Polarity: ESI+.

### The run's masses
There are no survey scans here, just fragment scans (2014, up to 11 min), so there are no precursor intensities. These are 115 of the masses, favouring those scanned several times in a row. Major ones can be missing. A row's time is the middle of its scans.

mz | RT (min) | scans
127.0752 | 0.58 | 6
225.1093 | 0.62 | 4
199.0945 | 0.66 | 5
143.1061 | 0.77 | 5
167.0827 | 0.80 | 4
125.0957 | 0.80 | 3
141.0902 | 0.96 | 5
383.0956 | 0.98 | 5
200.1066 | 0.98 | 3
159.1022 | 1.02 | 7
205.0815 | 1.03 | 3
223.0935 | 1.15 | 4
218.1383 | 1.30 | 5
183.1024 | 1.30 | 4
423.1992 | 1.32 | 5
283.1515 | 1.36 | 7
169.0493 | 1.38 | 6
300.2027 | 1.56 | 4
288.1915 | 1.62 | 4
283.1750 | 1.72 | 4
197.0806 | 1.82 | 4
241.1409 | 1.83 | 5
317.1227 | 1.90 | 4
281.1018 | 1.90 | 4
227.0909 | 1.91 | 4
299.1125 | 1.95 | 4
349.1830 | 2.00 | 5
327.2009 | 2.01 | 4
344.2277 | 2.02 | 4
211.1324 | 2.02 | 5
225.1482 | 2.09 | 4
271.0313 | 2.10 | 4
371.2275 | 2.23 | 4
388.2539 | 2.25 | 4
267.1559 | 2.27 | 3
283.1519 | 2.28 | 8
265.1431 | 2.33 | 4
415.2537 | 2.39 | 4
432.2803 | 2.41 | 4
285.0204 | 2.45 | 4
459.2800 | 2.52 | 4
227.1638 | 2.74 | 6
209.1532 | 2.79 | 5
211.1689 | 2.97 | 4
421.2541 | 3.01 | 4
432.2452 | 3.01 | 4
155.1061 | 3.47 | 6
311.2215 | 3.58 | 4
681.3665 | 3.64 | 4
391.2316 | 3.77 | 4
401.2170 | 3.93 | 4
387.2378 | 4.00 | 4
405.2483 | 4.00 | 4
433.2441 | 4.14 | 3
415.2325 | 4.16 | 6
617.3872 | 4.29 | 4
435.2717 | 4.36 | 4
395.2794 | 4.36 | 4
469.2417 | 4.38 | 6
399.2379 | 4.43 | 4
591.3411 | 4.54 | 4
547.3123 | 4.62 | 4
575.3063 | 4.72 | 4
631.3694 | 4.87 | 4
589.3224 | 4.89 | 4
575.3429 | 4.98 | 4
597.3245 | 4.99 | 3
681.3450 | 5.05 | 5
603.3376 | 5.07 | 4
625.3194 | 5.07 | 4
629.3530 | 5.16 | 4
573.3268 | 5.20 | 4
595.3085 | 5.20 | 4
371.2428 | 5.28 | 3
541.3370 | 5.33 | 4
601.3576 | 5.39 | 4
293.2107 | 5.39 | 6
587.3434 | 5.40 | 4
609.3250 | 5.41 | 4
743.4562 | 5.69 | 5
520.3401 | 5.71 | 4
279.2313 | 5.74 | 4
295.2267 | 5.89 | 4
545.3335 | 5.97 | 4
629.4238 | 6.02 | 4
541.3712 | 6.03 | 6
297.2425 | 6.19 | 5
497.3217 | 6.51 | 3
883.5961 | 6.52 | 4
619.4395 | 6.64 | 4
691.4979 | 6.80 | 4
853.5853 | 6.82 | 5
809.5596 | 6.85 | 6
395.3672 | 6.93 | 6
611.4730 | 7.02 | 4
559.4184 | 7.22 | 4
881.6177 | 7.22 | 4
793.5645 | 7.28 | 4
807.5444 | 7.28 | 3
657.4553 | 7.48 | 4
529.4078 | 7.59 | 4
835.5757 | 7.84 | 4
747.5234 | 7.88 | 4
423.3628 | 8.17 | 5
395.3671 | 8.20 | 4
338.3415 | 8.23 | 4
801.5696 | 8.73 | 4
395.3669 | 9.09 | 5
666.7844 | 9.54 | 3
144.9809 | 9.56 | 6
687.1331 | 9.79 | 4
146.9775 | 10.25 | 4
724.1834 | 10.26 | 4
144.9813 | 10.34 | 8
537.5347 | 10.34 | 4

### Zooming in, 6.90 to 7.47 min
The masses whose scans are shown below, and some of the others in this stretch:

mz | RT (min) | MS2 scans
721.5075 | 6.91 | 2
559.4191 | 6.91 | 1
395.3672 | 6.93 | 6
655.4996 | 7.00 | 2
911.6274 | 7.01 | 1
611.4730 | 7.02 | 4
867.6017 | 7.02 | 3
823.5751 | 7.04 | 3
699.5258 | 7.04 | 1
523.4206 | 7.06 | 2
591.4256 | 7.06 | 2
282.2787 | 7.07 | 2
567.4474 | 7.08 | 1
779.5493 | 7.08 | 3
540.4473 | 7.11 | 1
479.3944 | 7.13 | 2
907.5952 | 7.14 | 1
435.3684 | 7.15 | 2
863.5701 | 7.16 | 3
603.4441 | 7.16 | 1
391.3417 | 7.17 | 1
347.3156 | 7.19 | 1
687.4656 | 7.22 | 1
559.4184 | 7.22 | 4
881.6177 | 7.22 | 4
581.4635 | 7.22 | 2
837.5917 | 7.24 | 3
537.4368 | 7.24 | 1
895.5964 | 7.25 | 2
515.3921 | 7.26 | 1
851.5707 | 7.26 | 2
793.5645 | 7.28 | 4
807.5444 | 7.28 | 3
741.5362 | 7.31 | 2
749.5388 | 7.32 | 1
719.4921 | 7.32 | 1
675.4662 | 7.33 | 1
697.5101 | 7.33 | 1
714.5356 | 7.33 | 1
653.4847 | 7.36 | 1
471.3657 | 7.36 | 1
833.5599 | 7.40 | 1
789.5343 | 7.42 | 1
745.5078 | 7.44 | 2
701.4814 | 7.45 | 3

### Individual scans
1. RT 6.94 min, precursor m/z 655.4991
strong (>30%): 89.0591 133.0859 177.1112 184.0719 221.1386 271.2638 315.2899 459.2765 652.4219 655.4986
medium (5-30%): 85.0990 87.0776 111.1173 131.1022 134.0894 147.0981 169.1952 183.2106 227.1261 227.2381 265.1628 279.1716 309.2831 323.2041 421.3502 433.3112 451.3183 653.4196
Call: By mass alone: 133.0859 C6H13O3+, 89.0591 C4H9O2+.

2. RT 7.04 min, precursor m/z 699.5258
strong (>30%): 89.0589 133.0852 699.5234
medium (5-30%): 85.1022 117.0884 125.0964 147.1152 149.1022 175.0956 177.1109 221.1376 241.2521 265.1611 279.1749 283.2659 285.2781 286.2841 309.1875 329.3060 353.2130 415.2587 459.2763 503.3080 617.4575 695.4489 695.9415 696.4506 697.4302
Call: C36H75O12+; most likely C36H74O12 as [M+H]+. No structure assigned. This scan alone may not settle the call. Estimated probability 0.70.
Fragment ions: 699.5234 C36H75O12+ precursor; 617.4575 C34H65O9+; 459.2763 C20H43O11+; 285.2781 C18H37O2+; 241.2521 C16H33O+; 221.1376 C10H21O5+; 177.1109 C8H17O4+; 175.0956 C8H15O4+; 133.0852 C6H13O3+; 125.0964 C8H13O+; 89.0589 C4H9O2+
Possible structures for C36H74O12 [M+H]+ (probability): CCCCCCCCCCCCCCOCCOCCOCCOCCOCCOCCOCCOCCOCCOCCOCCO: 10%; CCCCCCCCCCCCOCCCCOCCOCCOCCOCCOCCOCCOCCOCCOCCOCCO: 3%; something else: 87%

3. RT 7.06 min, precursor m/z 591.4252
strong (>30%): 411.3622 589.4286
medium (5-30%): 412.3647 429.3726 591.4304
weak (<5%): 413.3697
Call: C35H59O7+; most likely C35H58O7 as [M+H]+. No structure assigned. Some main peaks are unassigned, so the spectrum may be mixed.

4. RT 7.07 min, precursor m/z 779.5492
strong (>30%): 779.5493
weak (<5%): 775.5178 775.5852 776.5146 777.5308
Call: Tentative composition C39H80NaO13+. This ion alone may not settle the call.

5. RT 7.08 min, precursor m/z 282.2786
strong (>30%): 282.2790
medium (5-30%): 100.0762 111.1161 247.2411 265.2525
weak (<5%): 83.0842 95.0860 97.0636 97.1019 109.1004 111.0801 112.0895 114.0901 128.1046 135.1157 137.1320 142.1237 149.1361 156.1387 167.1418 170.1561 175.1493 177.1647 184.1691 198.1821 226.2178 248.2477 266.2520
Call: A weak lead: FA 18:1 amide, C18H35NO, [M+H]+. Estimated probability 0.57.
Fragment ions: 282.2790 C18H36NO+ precursor; 265.2525 C18H33O+ (NH3 lost); 247.2411 C18H31+ (H2O + NH3 lost); 184.1691 C11H22NO+ (C7H14 lost); 167.1418 C11H19O+; 137.1320 C10H17+; 135.1157 C10H15+; 114.0901 C6H12NO+; 111.1161 C8H15+; 111.0801 C7H11O+; 109.1004 C8H13+; 100.0762 C5H10NO+; 97.0636 C6H9O+; 95.0860 C7H11+; 83.0842 C6H11+

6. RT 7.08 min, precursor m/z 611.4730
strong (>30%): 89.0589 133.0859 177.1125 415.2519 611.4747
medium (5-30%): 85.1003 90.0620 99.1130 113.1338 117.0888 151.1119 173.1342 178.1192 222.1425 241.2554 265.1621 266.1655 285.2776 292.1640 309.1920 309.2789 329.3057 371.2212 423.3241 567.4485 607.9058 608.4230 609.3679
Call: By mass alone: 133.0859 C6H13O3+, 89.0589 C4H9O2+, 85.1003 C6H13+.

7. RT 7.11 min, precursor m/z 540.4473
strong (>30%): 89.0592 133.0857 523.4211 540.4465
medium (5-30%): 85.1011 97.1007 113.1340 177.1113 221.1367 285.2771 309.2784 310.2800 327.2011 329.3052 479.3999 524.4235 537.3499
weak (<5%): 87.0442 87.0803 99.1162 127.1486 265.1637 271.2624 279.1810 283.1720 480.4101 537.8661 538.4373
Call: Tentative composition C28H62NO8+. This scan alone may not settle the call.

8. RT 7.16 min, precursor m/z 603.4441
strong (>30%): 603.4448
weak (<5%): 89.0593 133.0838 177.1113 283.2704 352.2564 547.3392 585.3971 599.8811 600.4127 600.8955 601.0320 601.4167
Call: Tentative composition C31H64NaO9+. This ion alone may not settle the call.

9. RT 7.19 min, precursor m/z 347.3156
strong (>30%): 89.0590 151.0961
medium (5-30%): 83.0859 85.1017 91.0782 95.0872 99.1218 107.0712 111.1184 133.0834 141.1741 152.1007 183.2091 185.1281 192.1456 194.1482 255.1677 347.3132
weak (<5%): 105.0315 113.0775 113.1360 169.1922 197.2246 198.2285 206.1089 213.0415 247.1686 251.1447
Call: C20H43O4+; most likely C20H42O4 as [M+H]+. No structure assigned. This scan alone may not settle the call. Estimated probability 0.78.
Fragment ions: 347.3132 C20H43O4+ precursor; 197.2246 C14H29+; 183.2091 C13H27+; 151.0961 C6H15O4+; 85.1017 C6H13+; 83.0859 C6H11+
Possible structures for C20H42O4 [M+H]+ (probability): 2-[2-(2-tetradecoxyethoxy)ethoxy]ethanol, CCCCCCCCCCCCCCOCCOCCOCCO: 35%; 1-[2-[2-(2-hexoxyethoxy)ethoxy]ethoxy]octane, CCCCCCCCOCCOCCOCCOCCCCCC: 3%; something else: 62%

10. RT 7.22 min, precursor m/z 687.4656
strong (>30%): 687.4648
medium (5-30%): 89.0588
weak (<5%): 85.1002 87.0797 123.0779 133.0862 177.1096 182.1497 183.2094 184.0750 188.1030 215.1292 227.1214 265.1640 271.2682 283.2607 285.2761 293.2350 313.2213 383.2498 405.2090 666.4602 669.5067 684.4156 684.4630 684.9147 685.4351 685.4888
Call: By mass alone: 89.0588 C4H9O2+, 85.1002 C6H13+.

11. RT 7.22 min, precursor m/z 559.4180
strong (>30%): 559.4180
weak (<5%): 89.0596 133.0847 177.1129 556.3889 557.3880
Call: Tentative composition C29H60NaO8+. This scan alone may not settle the call.

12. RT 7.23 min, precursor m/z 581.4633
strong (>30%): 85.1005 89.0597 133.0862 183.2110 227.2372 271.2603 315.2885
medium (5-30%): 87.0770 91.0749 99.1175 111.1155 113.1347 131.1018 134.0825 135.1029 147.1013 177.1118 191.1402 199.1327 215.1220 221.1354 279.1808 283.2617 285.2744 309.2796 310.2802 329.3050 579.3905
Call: Tentative composition C31H65O9+. This scan alone may not settle the call.

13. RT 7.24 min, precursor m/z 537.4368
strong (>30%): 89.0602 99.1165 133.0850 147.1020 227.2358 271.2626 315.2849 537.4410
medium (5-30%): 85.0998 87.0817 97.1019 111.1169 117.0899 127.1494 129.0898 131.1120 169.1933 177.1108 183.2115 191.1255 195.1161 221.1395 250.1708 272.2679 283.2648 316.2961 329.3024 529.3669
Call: Tentative composition C29H61O8+. This ion alone may not settle the call. Estimated probability 0.64.
Fragment ions: 329.3024 C20H41O3+; 271.2626 C17H35O2+; 227.2358 C15H31O+; 195.1161 C15H15+; 129.0898 C7H13O2+; 117.0899 C6H13O2+; 111.1169 C8H15+; 99.1165 C7H15+

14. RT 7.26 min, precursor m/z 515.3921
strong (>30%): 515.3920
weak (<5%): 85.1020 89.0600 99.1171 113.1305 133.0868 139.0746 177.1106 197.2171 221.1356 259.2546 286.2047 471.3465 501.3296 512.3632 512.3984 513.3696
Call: Tentative composition C27H56NaO7+. This scan alone may not settle the call.

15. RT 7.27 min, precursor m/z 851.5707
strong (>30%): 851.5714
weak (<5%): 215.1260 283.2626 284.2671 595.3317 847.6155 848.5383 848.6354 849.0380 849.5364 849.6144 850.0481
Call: Tentative composition C42H84NaO15+. This ion alone may not settle the call.

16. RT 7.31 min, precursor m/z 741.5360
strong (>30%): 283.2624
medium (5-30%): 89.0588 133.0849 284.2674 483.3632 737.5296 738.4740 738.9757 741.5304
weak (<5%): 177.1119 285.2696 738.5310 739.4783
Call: Tentatively CCCCCCCCCCCCCCCC(=O)OCCOCCOCCOCCOCCOCCOCCOCCOCCOCCOCCO or a related isomer (C38H76O13, [M+H]+). Estimated probability 0.66.
Fragment ions: 741.5304 C38H77O13+ precursor; 283.2624 C18H35O2+; 133.0849 C6H13O3+; 89.0588 C4H9O2+

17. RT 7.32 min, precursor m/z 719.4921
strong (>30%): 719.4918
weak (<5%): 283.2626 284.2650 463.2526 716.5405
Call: Tentative composition C36H72NaO12+. This scan alone may not settle the call.

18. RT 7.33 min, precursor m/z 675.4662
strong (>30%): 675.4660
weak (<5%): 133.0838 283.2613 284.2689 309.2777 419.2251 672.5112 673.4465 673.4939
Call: Tentatively CCCCCCCCCCCCCCCC(=O)OCCOCCOCCOCCOCCOCCOCCOCCOCCO or a related isomer (C34H68O11, [M+Na]+). This scan alone may not settle the call. Estimated probability 0.62.
Fragment ions: 675.4660 C34H68NaO11+ precursor; 419.2251 C18H36NaO9+; 309.2777 C20H37O2+; 283.2613 C18H35O2+

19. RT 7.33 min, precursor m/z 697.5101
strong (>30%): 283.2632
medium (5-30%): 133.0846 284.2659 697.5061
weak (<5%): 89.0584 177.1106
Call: Tentative composition C36H73O12+. This ion alone may not settle the call. Estimated probability 0.79.
Fragment ions: 697.5061 C36H73O12+ precursor; 283.2632 C18H35O2+; 133.0846 C6H13O3+; 89.0584 C4H9O2+

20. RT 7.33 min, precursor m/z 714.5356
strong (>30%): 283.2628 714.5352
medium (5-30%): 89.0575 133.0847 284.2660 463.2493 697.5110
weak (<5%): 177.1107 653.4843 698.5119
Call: Tentative composition C36H76NO12+. This ion alone may not settle the call. Estimated probability 0.81.
Fragment ions: 714.5352 C36H76NO12+ precursor; 283.2628 C18H35O2+; 177.1107 C8H17O4+; 133.0847 C6H13O3+

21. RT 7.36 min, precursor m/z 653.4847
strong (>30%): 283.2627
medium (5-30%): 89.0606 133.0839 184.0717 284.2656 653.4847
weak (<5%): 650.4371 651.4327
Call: Elutes with scan 18, and together they fit one molecule, C34H68O11, as [M+Na]+ there and [M+H]+ here. That would make the ion C34H69O11+.
Fragment ions: 653.4847 C34H69O11+ precursor; 283.2627 C18H35O2+
Possible structures for C34H68O11 [M+H]+ (probability): CCCCCCCCCCCCCCCC(=O)OCCOCCOCCOCCOCCOCCOCCOCCOCCO: 10%; something else: 90%

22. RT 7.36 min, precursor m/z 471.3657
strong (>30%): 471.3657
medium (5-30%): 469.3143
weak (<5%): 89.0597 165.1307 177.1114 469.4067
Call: Tentative composition C27H51O6+. This scan alone may not settle the call.

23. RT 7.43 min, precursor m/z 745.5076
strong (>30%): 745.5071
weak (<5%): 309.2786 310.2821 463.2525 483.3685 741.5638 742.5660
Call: Composition C38H74NaO12+; not identified further. This scan alone may not settle the call.

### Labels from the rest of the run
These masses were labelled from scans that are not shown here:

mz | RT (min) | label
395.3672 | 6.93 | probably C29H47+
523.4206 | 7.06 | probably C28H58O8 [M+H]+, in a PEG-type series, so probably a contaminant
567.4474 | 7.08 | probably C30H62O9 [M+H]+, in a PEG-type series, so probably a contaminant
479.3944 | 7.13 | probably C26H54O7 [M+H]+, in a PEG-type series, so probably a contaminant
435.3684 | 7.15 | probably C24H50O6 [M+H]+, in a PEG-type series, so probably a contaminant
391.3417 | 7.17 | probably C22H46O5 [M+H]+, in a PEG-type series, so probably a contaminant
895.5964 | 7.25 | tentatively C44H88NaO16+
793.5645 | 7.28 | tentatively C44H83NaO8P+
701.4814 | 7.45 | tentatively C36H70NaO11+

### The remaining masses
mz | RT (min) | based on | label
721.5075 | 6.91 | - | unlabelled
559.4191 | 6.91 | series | likely an ethoxylated polymer, in a series with steps of C2H4O
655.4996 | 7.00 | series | likely an ethoxylated polymer, in a series with steps of C2H4O
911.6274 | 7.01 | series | likely an ethoxylated polymer, in a series with steps of C2H4O
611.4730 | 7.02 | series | likely an ethoxylated polymer, in a series with steps of C2H4O
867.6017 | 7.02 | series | likely an ethoxylated polymer, in a series with steps of C2H4O
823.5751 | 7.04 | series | likely an ethoxylated polymer, in a series with steps of C2H4O
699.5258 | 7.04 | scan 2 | probably C36H74O12 [M+H]+, in a PEG-type series, so probably a contaminant
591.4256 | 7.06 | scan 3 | probably C35H58O7 [M+H]+ (the spectrum may be mixed)
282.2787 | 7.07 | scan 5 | tentatively FA 18:1 amide, C18H35NO [M+H]+, usually a lab contaminant
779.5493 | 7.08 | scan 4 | tentatively C39H80NaO13+, in a PEG-type series, so probably a contaminant
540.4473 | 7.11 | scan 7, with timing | probably [M+NH4]+ of the molecule that gives 523.4206 (C28H58O8), in a PEG-type series, so probably a contaminant
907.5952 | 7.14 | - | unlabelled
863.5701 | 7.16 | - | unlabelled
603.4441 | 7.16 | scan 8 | tentatively C31H64NaO9+, in a PEG-type series, so probably a contaminant
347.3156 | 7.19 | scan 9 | probably C20H42O4 [M+H]+, in a PEG-type series, so probably a contaminant
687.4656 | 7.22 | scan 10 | unlabelled
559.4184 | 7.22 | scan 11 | tentatively C29H60NaO8+, in a PEG-type series, so probably a contaminant
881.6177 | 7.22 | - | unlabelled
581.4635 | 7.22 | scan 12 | tentatively C31H65O9+
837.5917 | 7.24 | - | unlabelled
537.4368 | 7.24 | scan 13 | tentatively C29H61O8+
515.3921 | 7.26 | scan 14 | tentatively C27H56NaO7+, in a PEG-type series, so probably a contaminant
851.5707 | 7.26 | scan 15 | tentatively C42H84NaO15+
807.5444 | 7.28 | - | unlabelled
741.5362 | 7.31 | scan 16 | tentatively CCCCCCCCCCCCCCCC(=O)OCCOCCOCCOCCOCCOCCOCCOCCOCCOCCOCCO or an isomer, C38H76O13 [M+H]+, usually a lab contaminant
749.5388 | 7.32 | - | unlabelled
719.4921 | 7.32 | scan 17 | tentatively C36H72NaO12+
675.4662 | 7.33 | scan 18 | tentatively CCCCCCCCCCCCCCCC(=O)OCCOCCOCCOCCOCCOCCOCCOCCOCCO or an isomer, C34H68O11 [M+Na]+, usually a lab contaminant
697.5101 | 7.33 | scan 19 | tentatively C36H73O12+
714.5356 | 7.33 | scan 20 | tentatively C36H76NO12+
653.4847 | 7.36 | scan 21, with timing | probably [M+H]+ of the molecule that gives 675.4662 (C34H68O11), usually a lab contaminant
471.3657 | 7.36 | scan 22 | tentatively C27H51O6+, in a PEG-type series, so probably a contaminant
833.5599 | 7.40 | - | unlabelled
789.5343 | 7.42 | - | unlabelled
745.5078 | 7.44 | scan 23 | probably C38H74NaO12+

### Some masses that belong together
- At 7.06 min, 2 masses probably come from one molecule, C28H58O8, in a PEG-type series, so probably a contaminant: 523.4206 [M+H]+ and 540.4473 [M+NH4]+.
- At 7.33 min, 2 masses probably come from one molecule, tentatively CCCCCCCCCCCCCCCC(=O)OCCOCCOCCOCCOCCOCCOCCOCCOCCO or an isomer (C34H68O11), usually a lab contaminant: 675.4662 [M+Na]+ and 653.4847 [M+H]+.